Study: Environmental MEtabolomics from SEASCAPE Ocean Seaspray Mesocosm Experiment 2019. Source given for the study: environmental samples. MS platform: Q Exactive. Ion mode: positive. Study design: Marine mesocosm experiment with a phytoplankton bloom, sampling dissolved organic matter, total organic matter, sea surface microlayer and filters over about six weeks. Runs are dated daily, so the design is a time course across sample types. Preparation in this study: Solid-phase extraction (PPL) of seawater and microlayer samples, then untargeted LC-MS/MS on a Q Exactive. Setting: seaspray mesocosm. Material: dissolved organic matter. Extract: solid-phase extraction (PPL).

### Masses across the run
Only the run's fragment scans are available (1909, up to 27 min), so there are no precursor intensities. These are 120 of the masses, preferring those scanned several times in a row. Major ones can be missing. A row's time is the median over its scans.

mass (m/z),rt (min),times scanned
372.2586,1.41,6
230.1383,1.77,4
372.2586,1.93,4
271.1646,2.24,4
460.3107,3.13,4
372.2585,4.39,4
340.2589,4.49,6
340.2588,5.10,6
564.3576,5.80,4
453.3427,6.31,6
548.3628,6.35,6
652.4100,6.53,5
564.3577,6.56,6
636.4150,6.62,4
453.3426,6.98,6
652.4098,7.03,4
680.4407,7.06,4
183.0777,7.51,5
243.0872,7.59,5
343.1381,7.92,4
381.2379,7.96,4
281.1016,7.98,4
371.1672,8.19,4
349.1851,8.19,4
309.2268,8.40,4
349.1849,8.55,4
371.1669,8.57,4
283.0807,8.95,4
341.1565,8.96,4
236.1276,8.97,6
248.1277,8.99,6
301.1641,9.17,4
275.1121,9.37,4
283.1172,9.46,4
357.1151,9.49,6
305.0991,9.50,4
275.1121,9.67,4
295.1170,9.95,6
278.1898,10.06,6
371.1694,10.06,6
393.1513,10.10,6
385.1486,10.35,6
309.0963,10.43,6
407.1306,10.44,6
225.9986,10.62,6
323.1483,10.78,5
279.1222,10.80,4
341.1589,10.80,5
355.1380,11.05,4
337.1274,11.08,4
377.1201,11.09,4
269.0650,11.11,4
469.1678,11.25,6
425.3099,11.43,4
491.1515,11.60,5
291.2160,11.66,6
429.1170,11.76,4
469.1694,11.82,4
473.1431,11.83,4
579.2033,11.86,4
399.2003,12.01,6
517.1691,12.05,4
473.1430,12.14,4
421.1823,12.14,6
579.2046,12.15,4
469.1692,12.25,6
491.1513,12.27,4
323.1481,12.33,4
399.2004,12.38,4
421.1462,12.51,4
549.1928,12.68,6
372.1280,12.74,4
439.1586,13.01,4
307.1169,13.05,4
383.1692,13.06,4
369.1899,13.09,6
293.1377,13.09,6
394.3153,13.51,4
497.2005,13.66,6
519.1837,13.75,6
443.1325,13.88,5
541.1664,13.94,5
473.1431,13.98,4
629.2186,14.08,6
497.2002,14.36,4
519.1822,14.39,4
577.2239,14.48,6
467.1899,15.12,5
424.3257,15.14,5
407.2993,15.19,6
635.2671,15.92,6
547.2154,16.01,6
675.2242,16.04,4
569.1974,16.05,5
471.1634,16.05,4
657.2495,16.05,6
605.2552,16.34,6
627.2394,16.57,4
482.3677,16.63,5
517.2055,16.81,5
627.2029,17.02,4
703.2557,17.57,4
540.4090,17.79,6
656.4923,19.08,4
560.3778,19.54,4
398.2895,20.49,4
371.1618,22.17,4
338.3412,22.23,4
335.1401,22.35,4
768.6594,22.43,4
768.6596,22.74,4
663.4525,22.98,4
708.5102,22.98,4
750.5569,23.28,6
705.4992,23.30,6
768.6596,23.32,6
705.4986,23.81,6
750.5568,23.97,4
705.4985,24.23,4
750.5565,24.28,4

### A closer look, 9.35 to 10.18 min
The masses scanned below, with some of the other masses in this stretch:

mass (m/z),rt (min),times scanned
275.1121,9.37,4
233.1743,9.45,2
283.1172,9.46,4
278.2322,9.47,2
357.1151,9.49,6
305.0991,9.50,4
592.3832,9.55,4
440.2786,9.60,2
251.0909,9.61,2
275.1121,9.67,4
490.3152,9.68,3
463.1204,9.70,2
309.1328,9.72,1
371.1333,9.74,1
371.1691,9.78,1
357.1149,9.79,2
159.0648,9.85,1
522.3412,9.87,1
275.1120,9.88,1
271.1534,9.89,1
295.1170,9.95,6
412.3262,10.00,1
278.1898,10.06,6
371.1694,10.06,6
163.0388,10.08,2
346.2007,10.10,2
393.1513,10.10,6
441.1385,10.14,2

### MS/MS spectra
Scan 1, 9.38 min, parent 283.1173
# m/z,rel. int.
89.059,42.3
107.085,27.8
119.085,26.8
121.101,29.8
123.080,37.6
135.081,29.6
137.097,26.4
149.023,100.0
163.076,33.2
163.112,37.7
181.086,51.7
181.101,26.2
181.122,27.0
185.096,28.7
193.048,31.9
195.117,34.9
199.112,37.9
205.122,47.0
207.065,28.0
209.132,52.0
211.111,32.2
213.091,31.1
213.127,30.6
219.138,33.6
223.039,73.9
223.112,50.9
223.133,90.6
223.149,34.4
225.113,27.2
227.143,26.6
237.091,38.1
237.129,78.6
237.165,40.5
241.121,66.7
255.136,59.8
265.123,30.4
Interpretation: Best ion formula, uncertain: C14H19O6+. A better scan would help confirm this.

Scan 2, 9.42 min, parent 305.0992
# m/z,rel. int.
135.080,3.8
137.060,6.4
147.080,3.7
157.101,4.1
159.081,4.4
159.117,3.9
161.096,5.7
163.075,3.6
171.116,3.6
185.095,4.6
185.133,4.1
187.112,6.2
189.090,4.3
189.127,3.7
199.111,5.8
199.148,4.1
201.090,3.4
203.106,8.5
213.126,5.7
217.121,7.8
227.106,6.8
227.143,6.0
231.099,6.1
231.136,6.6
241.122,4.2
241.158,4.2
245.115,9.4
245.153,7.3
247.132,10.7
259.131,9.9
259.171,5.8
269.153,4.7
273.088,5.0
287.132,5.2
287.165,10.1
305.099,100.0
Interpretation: Best ion formula, uncertain: C14H18NaO6+. A better scan would help confirm this.
Annotated peaks: 305.099: C14H18NaO6+ (precursor) | 231.099: C12H16NaO3+ (loss of C2H2O3) | 203.106: C13H15O2+ (loss of CH3NaO4) | 201.090: C13H13O2+ | 189.090: C12H13O2+ (loss of C2H5NaO4) | 187.112: C13H15O+ (loss of CH3NaO5) | 185.095: C13H13O+ | 163.075: C10H11O2+ (loss of C4H7NaO4) | 161.096: C11H13O+ (loss of C3H5NaO5) | 159.117: C12H15+ (loss of C2H3NaO6) | 159.081: C11H11O+ (loss of C3H7NaO5) | 157.101: C12H13+ (loss of C2H5NaO6) | 147.080: C10H11O+ (loss of C4H7NaO5) | 137.060: C8H9O2+ (loss of C6H9NaO4) | 135.080: C9H11O+ (loss of C5H7NaO5)

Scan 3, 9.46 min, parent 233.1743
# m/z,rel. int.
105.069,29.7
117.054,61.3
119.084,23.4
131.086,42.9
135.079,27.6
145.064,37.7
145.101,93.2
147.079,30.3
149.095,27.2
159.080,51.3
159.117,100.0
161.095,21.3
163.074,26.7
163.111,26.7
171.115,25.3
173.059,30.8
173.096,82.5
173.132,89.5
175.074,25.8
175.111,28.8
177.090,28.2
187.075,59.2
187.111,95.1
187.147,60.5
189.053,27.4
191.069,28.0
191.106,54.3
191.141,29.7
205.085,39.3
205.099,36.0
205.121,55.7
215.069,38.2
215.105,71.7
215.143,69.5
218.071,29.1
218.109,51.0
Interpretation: By mass alone: 117.054 C5H9O3+.

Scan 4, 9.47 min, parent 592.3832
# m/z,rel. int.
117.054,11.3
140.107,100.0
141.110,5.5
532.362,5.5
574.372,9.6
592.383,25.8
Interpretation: The ion is C33H54NO8+.
Annotated peaks: 592.383: C33H54NO8+ (precursor) | 574.372: C33H52NO7+ (loss of H2O) | 532.362: C31H50NO6+ (loss of C2H4O2) | 140.107: C8H14NO+ | 117.054: C5H9O3+

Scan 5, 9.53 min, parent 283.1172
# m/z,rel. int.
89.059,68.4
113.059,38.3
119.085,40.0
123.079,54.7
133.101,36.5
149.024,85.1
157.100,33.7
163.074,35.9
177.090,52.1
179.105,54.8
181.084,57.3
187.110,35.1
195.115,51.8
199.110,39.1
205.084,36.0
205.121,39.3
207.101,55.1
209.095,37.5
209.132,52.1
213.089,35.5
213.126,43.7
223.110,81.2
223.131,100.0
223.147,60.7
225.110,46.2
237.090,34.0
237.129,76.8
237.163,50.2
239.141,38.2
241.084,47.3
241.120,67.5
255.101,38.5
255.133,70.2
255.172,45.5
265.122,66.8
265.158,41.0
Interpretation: Best ion formula, uncertain: C14H19O6+. A better scan would help confirm this.

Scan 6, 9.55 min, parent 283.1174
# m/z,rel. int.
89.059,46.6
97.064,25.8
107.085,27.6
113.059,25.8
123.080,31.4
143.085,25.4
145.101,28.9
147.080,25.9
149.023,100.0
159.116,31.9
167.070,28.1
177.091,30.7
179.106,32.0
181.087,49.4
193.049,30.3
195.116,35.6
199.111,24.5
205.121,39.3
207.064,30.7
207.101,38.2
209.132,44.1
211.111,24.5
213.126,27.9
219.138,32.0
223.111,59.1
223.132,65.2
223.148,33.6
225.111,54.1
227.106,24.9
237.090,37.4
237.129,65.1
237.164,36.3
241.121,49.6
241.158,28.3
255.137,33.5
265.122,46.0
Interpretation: Ion C14H19O6+, likely [M+H]+ of C14H18O6; structure open. A better scan would help confirm this.
Ranked candidates for C14H18O6 [M+H]+: 0.07 Bis(2-methoxyethyl) phthalate, COCCOC(=O)c1ccccc1C(=O)OCCOC | 0.04 bis(3-hydroxypropyl) benzene-1,4-dicarboxylate, O=C(OCCCO)c1ccc(C(=O)OCCCO)cc1 | 0.89 something else
Annotated peaks: 225.111: C12H17O4+ (loss of C2H2O2) | 207.101: C12H15O3+ (loss of C2H4O3) | 207.064: C11H11O4+ (loss of C3H8O2) | 205.121: C13H17O2+ (loss of CH2O4) | 193.049: C10H9O4+ (loss of C4H10O2) | 179.106: C11H15O2+ (loss of C3H4O4) | 177.091: C11H13O2+ (loss of C3H6O4) | 167.070: C9H11O3+ (loss of C5H8O3) | 159.116: C12H15+ (loss of C2H4O6) | 149.023: C8H5O3+ (loss of C6H14O3) | 147.080: C10H11O+ (loss of C4H8O5) | 145.101: C11H13+ (loss of C3H6O6) | 143.085: C11H11+ (loss of C3H8O6) | 123.080: C8H11O+ (loss of C6H8O5) | 113.059: C6H9O2+ (loss of C8H10O4) | 107.085: C8H11+ (loss of C6H8O6) | 97.064: C6H9O+ (loss of C8H10O5) | 89.059: C4H9O2+ (loss of C10H10O4)

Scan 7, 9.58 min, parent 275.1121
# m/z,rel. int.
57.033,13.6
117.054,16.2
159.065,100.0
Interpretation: Best ion formula, uncertain: C12H19O7+.
Ranked candidates for C12H18O7 [M+H]+: 0.09 2,3-diacetyloxypropyl 4-oxopentanoate, CC(=O)CCC(=O)OCC(COC(C)=O)OC(C)=O | 0.08 CC(=O)CCC(=O)OC(COC(C)=O)COC(C)=O (in silico) | 0.83 something else
Annotated peaks: 159.065: C7H11O4+ (loss of C5H8O3) | 117.054: C5H9O3+ (loss of C7H10O4) | 57.033: C3H5O+

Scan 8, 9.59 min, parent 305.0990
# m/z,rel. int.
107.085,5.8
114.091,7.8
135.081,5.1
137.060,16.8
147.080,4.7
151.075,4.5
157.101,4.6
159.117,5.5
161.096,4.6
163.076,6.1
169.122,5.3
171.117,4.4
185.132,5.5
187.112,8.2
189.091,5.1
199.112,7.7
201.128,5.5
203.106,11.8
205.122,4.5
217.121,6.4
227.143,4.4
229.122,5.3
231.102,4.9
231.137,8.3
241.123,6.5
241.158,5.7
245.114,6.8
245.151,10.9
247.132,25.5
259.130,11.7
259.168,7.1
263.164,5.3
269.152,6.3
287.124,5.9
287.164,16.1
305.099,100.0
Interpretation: Elutes with scan 6, and together they fit one molecule, C14H18O6, as [M+H]+ there and [M+Na]+ here. So this ion is probably C14H18NaO6+.

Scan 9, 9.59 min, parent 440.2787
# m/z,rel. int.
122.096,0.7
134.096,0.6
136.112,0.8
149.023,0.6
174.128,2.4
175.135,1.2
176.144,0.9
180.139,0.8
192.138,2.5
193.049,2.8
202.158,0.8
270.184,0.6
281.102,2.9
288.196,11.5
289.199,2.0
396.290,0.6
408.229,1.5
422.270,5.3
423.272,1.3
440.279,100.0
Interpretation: The ion is C27H38NO4+.
Ranked candidates for C27H37NO4 [M+H]+: 0.07 CC12CCCC3(CO3)C1CC1C(C2)OC(=O)C1CN1CCC(O)(Cc2ccccc2)CC1 | 0.03 CC1CC2CN3C(CCC4(C)C5(C)CC(=O)OC34CC3(C)C4C=CC(=O)C4CCC35)(C1)O2 (in silico) | 0.90 something else
Annotated peaks: 440.279: C27H38NO4+ (precursor) | 408.229: C26H32O4+• | 288.196: C18H26NO2+ (loss of C9H12O2) | 270.184: C18H24NO+ (loss of C9H14O3) | 202.158: C14H20N+ | 193.049: C10H9O4+ | 192.138: C12H18NO+ | 180.139: C11H18NO+ | 176.144: C12H18N+ | 175.135: C12H17N+• | 174.128: C12H16N+ | 149.023: C8H5O3+ | 136.112: C9H14N+ | 134.096: C9H12N+ | 122.096: C8H12N+

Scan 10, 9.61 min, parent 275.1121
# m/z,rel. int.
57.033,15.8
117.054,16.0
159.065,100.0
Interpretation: Best ion formula, uncertain: C12H19O7+.
Ranked candidates for C12H18O7 [M+H]+: 0.09 2,3-diacetyloxypropyl 4-oxopentanoate, CC(=O)CCC(=O)OCC(COC(C)=O)OC(C)=O | 0.08 CC(=O)CCC(=O)OC(COC(C)=O)COC(C)=O (in silico) | 0.83 something else
Annotated peaks: 159.065: C7H11O4+ (loss of C5H8O3) | 117.054: C5H9O3+ (loss of C7H10O4) | 57.033: C3H5O+

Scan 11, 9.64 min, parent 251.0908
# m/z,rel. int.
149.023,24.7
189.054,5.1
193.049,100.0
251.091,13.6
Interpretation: The ion is C13H15O5+.
Annotated peaks: 251.091: C13H15O5+ (precursor) | 193.049: C10H9O4+ (loss of C3H6O) | 189.054: C11H9O3+ (loss of C2H6O2) | 149.023: C8H5O3+ (loss of C5H10O2)

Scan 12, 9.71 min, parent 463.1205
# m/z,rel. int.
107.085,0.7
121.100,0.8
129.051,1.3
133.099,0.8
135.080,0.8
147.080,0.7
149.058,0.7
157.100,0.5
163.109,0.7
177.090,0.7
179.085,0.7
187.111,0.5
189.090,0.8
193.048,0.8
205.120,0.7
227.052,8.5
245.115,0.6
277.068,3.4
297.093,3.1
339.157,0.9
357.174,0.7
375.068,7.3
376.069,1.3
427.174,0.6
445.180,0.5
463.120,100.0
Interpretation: Ion C20H24NaO11+, likely [M+Na]+ of C20H24O11; structure open.
Annotated peaks: 463.120: C20H24NaO11+ (precursor) | 375.068: C16H16NaO9+ (loss of C4H8O2) | 297.093: C12H18NaO7+ (loss of C8H6O4) | 277.068: C12H14NaO6+ (loss of C8H10O5) | 245.115: C13H18NaO3+ | 227.052: C8H12NaO6+ | 205.120: C11H18NaO2+ | 193.048: C10H9O4+ | 189.090: C12H13O2+ | 187.111: C13H15O+ | 179.085: C14H11+ | 177.090: C11H13O2+ | 163.109: C9H16NaO+ | 157.100: C12H13+ | 149.058: C9H9O2+ | 147.080: C10H11O+ | 135.080: C9H11O+ | 129.051: C4H10NaO3+ | 121.100: C9H13+ | 107.085: C8H11+

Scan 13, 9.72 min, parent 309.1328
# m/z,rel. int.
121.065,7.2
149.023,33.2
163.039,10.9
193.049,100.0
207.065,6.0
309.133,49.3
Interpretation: The ion is C16H21O6+.
Annotated peaks: 309.133: C16H21O6+ (precursor) | 207.065: C11H11O4+ (loss of C5H10O2) | 193.049: C10H9O4+ (loss of C6H12O2) | 163.039: C9H7O3+ (loss of C7H14O3) | 149.023: C8H5O3+ (loss of C8H16O3) | 121.065: C8H9O+ (loss of C8H12O5)

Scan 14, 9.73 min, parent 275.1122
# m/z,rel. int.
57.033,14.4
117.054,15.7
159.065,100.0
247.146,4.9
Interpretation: Best ion formula, uncertain: C12H19O7+.
Ranked candidates for C12H18O7 [M+H]+: 0.09 2,3-diacetyloxypropyl 4-oxopentanoate, CC(=O)CCC(=O)OCC(COC(C)=O)OC(C)=O | 0.08 CC(=O)CCC(=O)OC(COC(C)=O)COC(C)=O (in silico) | 0.83 something else
Annotated peaks: 159.065: C7H11O4+ (loss of C5H8O3) | 117.054: C5H9O3+ (loss of C7H10O4) | 57.033: C3H5O+

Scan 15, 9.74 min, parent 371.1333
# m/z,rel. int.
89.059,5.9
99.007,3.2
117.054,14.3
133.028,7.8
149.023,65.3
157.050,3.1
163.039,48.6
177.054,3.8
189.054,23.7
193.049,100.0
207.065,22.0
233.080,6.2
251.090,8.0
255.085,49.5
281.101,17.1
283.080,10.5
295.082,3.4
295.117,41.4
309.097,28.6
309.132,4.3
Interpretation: Ion C17H23O9+, likely [M+H]+ of C17H22O9; structure open.
Annotated peaks: 309.132: C16H21O6+ (loss of CH2O3) | 309.097: C15H17O7+ (loss of C2H6O2) | 295.117: C15H19O6+ (loss of C2H4O3) | 283.080: C13H15O7+ (loss of C4H8O2) | 281.101: C14H17O6+ (loss of C3H6O3) | 255.085: C12H15O6+ (loss of C5H8O3) | 251.090: C13H15O5+ (loss of C4H8O4) | 233.080: C13H13O4+ (loss of C4H10O5) | 207.065: C11H11O4+ (loss of C6H12O5) | 193.049: C10H9O4+ (loss of C7H14O5) | 189.054: C11H9O3+ (loss of C6H14O6) | 163.039: C9H7O3+ | 149.023: C8H5O3+ | 133.028: C8H5O2+ | 117.054: C5H9O3+ | 89.059: C4H9O2+

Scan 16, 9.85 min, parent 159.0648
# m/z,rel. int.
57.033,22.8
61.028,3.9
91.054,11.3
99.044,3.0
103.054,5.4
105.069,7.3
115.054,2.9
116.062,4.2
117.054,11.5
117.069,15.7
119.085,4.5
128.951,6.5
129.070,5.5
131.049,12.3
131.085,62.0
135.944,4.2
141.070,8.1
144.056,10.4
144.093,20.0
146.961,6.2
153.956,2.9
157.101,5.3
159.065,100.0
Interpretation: The ion is C7H11O4+. May be an in-source fragment.

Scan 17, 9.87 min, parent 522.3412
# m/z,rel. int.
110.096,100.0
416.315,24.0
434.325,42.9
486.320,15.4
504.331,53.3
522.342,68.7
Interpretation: The ion is C29H48NO7+.
Annotated peaks: 522.342: C29H48NO7+ (precursor) | 504.331: C29H46NO6+ (loss of H2O) | 486.320: C29H44NO5+ (loss of 2 H2O) | 434.325: C26H44NO4+ (loss of C3H4O3) | 416.315: C26H42NO3+ (loss of C3H6O4) | 110.096: C7H12N+

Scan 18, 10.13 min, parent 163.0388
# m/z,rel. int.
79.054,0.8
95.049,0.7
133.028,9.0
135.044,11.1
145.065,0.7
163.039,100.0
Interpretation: The ion is C9H7O3+.
Annotated peaks: 163.039: C9H7O3+ (precursor) | 135.044: C8H7O2+ (loss of CO) | 133.028: C8H5O2+ (loss of CH2O) | 79.054: C6H7+ (loss of C3O3)

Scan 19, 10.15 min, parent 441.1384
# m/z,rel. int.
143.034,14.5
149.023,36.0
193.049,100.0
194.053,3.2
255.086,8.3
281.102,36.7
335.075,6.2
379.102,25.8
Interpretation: The ion is C20H25O11+.
Annotated peaks: 379.102: C18H19O9+ (loss of C2H6O2) | 335.075: C16H15O8+ (loss of C4H10O3) | 281.102: C14H17O6+ (loss of C6H8O5) | 255.086: C12H15O6+ (loss of C8H10O5) | 193.049: C10H9O4+ | 149.023: C8H5O3+ | 143.034: C6H7O4+

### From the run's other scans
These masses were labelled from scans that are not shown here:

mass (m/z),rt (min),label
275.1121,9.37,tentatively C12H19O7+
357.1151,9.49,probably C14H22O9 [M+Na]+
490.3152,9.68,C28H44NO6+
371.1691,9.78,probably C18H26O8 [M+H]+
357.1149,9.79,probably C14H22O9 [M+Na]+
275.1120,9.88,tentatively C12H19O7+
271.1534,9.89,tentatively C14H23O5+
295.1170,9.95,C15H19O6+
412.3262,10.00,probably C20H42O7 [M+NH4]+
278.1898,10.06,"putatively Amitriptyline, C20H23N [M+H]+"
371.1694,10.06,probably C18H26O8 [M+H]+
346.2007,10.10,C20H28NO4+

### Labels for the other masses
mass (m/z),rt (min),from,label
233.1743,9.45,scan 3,not assigned
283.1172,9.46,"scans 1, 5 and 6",probably C14H18O6 [M+H]+
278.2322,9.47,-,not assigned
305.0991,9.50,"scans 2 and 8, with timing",probably [M+Na]+ of the molecule that gives 283.1172 (C14H18O6)
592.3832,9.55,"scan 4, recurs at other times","C33H54NO8+ (perhaps background, or a peak's tail)"
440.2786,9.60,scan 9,C27H38NO4+
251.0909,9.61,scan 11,C13H15O5+
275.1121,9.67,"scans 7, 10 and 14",tentatively C12H19O7+
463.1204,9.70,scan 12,probably C20H24O11 [M+Na]+
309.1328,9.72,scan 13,C16H21O6+
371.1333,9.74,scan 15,probably C17H22O9 [M+H]+
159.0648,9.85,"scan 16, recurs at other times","probably C7H11O4+ (perhaps background, or a peak's tail)"
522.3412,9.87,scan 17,C29H48NO7+
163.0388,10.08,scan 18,C9H7O3+
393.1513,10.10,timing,probably [M+Na]+ of the molecule that gives 371.1694 (C18H26O8)
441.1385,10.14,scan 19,C20H25O11+

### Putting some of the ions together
- At 9.46 min, 2 masses probably come from one molecule, C14H18O6: 283.1172 [M+H]+ and 305.0991 [M+Na]+.
- At 10.06 min, 2 masses probably come from one molecule, C18H26O8: 371.1694 [M+H]+ and 393.1513 [M+Na]+.